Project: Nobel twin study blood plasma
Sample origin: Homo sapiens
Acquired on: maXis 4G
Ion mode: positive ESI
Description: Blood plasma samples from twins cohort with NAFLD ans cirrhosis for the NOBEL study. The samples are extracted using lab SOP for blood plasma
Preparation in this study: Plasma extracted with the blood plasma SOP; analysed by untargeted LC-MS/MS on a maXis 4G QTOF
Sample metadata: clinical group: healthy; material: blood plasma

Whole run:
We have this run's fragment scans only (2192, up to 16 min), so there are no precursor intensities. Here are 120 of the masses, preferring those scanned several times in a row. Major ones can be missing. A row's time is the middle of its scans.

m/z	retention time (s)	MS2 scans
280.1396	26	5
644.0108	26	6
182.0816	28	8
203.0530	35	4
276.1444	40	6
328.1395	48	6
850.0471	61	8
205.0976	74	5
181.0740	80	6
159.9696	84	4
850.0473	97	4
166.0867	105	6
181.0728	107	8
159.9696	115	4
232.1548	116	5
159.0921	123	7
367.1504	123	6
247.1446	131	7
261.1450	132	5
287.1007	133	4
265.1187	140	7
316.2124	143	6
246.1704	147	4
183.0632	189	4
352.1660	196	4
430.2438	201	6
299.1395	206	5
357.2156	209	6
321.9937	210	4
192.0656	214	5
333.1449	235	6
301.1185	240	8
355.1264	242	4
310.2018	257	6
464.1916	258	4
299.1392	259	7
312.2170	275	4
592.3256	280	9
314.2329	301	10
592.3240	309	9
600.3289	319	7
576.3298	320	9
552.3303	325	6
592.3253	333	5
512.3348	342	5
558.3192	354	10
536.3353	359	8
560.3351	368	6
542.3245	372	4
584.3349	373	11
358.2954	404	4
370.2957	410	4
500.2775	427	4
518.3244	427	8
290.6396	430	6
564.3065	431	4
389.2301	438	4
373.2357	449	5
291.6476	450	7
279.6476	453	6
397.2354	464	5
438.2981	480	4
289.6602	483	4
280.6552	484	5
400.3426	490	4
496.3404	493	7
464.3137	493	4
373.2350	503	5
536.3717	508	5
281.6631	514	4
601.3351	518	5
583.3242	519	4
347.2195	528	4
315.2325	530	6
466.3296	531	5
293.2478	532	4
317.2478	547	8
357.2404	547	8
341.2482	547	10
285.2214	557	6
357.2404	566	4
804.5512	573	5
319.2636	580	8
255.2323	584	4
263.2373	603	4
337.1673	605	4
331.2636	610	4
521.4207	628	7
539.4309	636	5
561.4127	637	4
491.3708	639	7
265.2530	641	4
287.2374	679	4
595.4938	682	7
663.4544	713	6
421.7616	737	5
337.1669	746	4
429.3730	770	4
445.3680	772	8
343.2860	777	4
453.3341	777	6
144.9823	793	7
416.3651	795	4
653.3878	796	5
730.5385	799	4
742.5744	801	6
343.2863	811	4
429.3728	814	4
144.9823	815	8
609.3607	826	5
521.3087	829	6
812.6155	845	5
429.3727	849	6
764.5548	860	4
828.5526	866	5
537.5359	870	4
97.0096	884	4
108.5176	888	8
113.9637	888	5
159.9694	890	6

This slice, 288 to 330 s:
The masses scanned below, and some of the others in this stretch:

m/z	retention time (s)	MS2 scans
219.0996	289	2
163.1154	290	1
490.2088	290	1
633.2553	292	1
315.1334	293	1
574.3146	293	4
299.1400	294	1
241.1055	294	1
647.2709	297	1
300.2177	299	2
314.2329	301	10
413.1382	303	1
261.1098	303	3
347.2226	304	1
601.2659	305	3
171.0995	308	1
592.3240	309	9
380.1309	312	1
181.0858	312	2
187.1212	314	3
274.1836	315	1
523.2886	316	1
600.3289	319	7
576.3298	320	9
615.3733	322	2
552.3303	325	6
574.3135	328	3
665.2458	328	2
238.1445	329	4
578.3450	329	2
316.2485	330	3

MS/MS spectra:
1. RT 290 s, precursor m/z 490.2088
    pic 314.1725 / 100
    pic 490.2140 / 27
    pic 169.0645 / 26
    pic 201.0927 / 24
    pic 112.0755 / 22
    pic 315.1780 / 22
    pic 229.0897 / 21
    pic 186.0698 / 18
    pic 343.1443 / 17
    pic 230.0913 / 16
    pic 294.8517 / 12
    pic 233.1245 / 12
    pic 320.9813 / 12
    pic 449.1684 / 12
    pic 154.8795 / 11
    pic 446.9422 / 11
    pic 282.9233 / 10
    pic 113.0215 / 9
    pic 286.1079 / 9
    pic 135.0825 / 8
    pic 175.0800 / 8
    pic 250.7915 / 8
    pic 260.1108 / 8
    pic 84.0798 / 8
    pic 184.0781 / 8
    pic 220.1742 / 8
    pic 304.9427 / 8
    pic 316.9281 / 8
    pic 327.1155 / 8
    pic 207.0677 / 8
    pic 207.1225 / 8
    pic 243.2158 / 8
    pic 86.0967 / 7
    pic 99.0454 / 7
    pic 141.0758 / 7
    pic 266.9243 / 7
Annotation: Ion formula probably C25H32NO9+. A better scan would help confirm this. Estimated probability 0.78.
Assigned peaks:
- 86.0967 C5H12N+
- 112.0755 C6H10NO+
- 169.0645 C12H9O+
- 207.1225 C9H19O5+
- 229.0897 C17H11N+•
- 286.1079 C16H16NO4+
- 314.1725 C16H26O6+•
- 449.1684 C22H27NO9+•

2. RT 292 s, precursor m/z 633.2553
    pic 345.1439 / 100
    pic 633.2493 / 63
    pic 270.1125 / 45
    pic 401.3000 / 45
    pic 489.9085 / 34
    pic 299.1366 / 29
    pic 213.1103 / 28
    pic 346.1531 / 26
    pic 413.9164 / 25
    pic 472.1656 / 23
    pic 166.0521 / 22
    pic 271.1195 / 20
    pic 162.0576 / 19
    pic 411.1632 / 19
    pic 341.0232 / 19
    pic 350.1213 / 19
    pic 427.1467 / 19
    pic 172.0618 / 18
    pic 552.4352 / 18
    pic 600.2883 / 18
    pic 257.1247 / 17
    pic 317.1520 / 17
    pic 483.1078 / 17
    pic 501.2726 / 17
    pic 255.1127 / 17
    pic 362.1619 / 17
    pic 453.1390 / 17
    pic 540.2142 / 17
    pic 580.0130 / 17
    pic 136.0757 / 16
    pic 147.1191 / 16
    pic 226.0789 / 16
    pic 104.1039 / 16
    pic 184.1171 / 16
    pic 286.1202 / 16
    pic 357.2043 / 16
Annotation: By mass alone: 172.0618 C8H6N5+, 136.0757 C8H10NO+. Formula: undetermined. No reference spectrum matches.

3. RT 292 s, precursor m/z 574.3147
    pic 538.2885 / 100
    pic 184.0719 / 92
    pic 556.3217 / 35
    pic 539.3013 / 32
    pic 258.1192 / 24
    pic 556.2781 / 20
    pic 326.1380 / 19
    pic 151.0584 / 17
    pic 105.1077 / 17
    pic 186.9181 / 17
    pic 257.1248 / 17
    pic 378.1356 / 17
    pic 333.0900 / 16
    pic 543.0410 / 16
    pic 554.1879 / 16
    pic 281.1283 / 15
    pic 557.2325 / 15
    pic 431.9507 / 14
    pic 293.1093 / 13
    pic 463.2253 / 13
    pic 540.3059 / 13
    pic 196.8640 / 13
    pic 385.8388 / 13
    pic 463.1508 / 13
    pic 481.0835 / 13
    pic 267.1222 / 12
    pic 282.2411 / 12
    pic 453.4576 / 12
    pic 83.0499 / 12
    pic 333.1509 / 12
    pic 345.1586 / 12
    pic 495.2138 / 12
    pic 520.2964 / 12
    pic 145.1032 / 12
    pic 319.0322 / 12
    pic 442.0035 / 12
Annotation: Ion formula probably C28H49NO9P+. A better scan would help confirm this.

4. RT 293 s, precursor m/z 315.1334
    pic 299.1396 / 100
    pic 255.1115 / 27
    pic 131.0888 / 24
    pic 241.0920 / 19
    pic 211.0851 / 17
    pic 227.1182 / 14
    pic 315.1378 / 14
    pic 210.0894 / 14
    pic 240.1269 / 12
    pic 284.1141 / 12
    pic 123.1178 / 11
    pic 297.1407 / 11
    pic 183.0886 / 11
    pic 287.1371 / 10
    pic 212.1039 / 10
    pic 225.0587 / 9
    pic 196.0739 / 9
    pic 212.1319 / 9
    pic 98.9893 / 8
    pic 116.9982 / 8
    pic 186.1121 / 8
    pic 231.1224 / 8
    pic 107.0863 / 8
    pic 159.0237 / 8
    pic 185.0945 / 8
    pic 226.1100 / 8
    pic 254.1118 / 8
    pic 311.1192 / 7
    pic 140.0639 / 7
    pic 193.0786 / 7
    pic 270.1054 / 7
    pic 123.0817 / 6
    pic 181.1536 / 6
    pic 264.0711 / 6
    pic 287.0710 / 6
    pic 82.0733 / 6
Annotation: Composition C17H19N2O4+; not identified further. A better scan would help confirm this.

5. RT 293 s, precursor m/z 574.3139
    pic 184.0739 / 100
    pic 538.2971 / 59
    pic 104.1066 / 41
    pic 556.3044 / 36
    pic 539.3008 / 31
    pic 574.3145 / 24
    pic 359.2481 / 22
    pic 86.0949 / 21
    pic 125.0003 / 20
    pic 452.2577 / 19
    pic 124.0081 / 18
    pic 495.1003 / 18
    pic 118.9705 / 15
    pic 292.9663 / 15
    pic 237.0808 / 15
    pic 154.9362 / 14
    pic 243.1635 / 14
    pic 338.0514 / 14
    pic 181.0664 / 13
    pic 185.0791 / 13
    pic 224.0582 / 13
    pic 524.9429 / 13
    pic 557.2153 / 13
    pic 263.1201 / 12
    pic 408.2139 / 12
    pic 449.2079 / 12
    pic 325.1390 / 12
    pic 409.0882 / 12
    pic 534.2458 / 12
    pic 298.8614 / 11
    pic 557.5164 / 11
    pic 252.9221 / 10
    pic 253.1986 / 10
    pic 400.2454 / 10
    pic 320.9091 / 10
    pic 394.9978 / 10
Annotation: Composition C28H49NO9P+; not identified further.

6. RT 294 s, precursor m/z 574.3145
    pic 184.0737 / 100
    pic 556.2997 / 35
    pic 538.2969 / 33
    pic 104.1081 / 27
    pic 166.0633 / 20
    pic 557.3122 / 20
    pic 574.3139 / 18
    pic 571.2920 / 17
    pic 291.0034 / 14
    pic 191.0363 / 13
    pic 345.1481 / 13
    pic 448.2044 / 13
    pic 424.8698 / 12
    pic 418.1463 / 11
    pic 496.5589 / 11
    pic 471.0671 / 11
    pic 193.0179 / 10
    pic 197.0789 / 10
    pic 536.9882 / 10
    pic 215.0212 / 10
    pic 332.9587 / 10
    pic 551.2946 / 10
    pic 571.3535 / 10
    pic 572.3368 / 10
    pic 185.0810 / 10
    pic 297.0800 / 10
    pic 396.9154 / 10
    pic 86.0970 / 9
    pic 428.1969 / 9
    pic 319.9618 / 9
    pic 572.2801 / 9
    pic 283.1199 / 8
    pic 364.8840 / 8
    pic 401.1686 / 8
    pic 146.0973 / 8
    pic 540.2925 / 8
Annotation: Ion formula probably C28H49NO9P+.

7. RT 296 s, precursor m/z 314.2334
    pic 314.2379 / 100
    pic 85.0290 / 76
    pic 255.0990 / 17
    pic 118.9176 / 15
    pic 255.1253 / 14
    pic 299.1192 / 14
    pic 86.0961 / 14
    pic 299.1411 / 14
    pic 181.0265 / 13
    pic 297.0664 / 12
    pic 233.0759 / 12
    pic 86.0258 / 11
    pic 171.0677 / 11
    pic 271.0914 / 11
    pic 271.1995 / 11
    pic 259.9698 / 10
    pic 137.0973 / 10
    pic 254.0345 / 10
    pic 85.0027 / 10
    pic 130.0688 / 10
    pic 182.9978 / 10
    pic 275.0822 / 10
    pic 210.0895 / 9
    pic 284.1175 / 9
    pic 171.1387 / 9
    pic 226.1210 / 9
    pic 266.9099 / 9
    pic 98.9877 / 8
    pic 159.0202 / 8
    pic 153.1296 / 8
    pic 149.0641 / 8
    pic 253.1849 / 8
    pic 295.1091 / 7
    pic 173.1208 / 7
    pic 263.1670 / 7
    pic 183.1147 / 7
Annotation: By mass alone: 171.1387 C10H19O2+, 86.0961 C5H12N+, 85.0290 C4H5O2+. Formula: undetermined. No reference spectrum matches.

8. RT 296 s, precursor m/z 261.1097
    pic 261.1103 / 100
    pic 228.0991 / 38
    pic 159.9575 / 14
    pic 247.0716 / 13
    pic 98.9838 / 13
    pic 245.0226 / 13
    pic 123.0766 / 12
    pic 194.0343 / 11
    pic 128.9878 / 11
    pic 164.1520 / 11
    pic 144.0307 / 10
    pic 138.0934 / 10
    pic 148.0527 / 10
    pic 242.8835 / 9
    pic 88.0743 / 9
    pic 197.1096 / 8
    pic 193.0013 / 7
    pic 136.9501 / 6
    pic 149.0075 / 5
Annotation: Ion formula probably C13H18NaO4+. A better scan would help confirm this.

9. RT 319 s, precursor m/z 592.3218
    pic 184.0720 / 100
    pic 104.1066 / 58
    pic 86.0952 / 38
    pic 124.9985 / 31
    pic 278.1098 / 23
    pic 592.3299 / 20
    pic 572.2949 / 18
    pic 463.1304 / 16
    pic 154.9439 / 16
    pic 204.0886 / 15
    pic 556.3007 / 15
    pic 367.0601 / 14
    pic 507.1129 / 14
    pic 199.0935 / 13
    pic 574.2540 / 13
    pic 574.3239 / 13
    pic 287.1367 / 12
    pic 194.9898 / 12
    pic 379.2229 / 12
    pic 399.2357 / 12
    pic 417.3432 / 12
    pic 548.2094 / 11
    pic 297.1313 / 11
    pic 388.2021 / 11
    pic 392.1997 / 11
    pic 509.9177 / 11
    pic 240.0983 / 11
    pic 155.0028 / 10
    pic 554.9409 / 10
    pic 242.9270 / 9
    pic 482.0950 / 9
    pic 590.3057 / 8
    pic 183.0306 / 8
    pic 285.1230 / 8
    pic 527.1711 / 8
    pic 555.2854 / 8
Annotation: Ion formula probably C28H51NO10P+. A better scan would help confirm this.

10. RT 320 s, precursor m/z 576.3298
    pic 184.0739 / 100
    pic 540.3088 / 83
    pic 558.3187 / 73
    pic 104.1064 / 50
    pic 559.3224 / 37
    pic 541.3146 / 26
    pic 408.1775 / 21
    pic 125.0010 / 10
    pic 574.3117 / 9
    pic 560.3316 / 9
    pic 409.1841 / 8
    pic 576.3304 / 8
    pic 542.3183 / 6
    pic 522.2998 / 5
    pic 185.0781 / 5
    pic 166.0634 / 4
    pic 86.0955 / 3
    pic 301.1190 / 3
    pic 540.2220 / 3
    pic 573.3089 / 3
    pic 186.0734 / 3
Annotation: Probably LPC 20:4;O2, C28H50NO9P, as [M+H]+. Estimated probability 0.71.
Assigned peaks:
- 104.1064 C5H14NO+
- 166.0634 C5H13NO3P+
- 184.0739 C5H15NO4P+
- 408.1775 C17H31NO8P+
- 522.2998 C28H45NO6P+ (loss of 3 H2O)
- 540.3088 C28H47NO7P+ (loss of 2 H2O)
- 558.3187 C28H49NO8P+ (loss of H2O)
- 576.3304 C28H51NO9P+ precursor

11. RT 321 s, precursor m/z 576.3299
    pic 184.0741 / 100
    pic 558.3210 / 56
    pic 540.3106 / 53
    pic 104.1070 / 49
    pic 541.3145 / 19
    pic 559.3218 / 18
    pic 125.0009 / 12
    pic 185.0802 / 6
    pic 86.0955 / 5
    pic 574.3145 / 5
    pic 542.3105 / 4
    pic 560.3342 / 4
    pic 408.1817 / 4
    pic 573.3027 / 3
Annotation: Probably LPC 20:4;O2, C28H50NO9P, as [M+H]+. Estimated probability 0.71.
Assigned peaks:
- 104.1070 C5H14NO+
- 125.0009 C2H6O4P+
- 184.0741 C5H15NO4P+
- 540.3106 C28H47NO7P+ (loss of 2 H2O)
- 558.3210 C28H49NO8P+ (loss of H2O)

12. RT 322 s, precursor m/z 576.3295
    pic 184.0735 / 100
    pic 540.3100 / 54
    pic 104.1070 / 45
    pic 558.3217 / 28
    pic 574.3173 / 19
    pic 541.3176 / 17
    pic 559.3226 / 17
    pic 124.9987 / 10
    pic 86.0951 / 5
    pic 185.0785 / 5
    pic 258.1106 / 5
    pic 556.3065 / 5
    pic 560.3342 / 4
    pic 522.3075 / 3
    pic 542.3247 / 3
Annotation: Probably LPC 20:4;O2, C28H50NO9P, as [M+H]+. Estimated probability 0.70.
Assigned peaks:
- 104.1070 C5H14NO+
- 184.0735 C5H15NO4P+
- 258.1106 C8H21NO6P+
- 540.3100 C28H47NO7P+ (loss of 2 H2O)
- 541.3176 C28H48NO7P+•
- 558.3217 C28H49NO8P+ (loss of H2O)

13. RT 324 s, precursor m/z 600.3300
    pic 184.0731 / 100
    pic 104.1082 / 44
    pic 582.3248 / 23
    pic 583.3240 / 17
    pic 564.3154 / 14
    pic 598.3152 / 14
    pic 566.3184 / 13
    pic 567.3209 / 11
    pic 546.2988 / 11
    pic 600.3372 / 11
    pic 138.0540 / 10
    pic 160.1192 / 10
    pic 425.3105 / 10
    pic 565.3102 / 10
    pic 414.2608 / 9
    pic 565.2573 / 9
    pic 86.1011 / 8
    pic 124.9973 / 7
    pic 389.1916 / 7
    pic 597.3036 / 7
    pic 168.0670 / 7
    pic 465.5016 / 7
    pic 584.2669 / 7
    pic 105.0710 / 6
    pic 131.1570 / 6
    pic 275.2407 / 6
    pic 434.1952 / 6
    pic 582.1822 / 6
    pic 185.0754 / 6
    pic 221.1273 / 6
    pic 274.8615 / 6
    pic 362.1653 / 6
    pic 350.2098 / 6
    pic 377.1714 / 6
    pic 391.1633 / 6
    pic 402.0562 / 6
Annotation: Composition C30H51NO9P+; not identified further.

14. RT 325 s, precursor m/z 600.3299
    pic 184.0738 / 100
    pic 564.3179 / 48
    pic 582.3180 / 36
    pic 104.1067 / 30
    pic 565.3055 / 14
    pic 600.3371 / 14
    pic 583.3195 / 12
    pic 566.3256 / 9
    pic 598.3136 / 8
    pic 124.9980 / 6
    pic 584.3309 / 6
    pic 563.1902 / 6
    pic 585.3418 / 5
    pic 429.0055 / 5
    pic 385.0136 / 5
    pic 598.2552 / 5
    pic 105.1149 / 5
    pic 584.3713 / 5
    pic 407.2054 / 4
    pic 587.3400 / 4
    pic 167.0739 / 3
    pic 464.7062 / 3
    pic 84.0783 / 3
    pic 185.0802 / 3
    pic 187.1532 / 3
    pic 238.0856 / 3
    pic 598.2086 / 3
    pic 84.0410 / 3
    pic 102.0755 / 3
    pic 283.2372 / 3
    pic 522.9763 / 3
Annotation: Probably LPC 22:6;O2, C30H50NO9P, as [M+H]+. Estimated probability 0.89.
Assigned peaks:
- 104.1067 C5H14NO+
- 184.0738 C5H15NO4P+
- 582.3180 C30H49NO8P+ (loss of H2O)
- 600.3371 C30H51NO9P+ precursor

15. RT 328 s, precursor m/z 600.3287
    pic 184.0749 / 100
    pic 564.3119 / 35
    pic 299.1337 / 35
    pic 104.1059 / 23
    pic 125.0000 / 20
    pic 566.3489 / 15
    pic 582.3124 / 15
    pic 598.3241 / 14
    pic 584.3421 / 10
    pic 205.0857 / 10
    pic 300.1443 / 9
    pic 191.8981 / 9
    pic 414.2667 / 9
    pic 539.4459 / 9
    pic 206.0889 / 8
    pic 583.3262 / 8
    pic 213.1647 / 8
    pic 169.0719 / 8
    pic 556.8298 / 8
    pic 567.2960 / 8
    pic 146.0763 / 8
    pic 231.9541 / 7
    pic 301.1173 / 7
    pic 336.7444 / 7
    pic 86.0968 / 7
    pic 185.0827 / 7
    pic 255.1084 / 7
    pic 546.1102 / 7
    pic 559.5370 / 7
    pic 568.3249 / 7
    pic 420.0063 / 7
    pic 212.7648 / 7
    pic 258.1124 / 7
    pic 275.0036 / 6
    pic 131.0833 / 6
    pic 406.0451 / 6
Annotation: Composition C28H52NNaO9P+; not identified further. This ion alone may not settle the call.

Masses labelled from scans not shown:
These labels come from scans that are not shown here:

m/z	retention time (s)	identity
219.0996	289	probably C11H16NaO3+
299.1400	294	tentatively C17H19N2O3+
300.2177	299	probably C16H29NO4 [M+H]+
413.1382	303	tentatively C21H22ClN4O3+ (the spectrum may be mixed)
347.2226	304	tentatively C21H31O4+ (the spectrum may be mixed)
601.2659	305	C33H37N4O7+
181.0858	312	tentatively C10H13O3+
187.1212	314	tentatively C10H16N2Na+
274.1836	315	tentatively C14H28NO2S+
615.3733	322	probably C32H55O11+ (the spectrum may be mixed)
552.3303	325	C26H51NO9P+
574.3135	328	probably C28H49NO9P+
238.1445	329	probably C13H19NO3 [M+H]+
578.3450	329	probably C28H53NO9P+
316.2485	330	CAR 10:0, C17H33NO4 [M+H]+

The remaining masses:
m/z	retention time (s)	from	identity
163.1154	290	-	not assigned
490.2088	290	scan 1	tentatively C25H32NO9+
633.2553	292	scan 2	not assigned
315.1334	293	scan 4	probably C17H19N2O4+
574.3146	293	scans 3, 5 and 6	tentatively C28H49NO9P+
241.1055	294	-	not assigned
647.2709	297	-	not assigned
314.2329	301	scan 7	not assigned
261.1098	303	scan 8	tentatively C13H18NaO4+
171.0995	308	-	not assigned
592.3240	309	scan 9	tentatively C28H51NO10P+
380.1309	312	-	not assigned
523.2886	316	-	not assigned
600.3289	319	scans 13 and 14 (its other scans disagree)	likely LPC 22:6;O2, C30H50NO9P [M+H]+
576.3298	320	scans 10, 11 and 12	likely LPC 20:4;O2, C28H50NO9P [M+H]+
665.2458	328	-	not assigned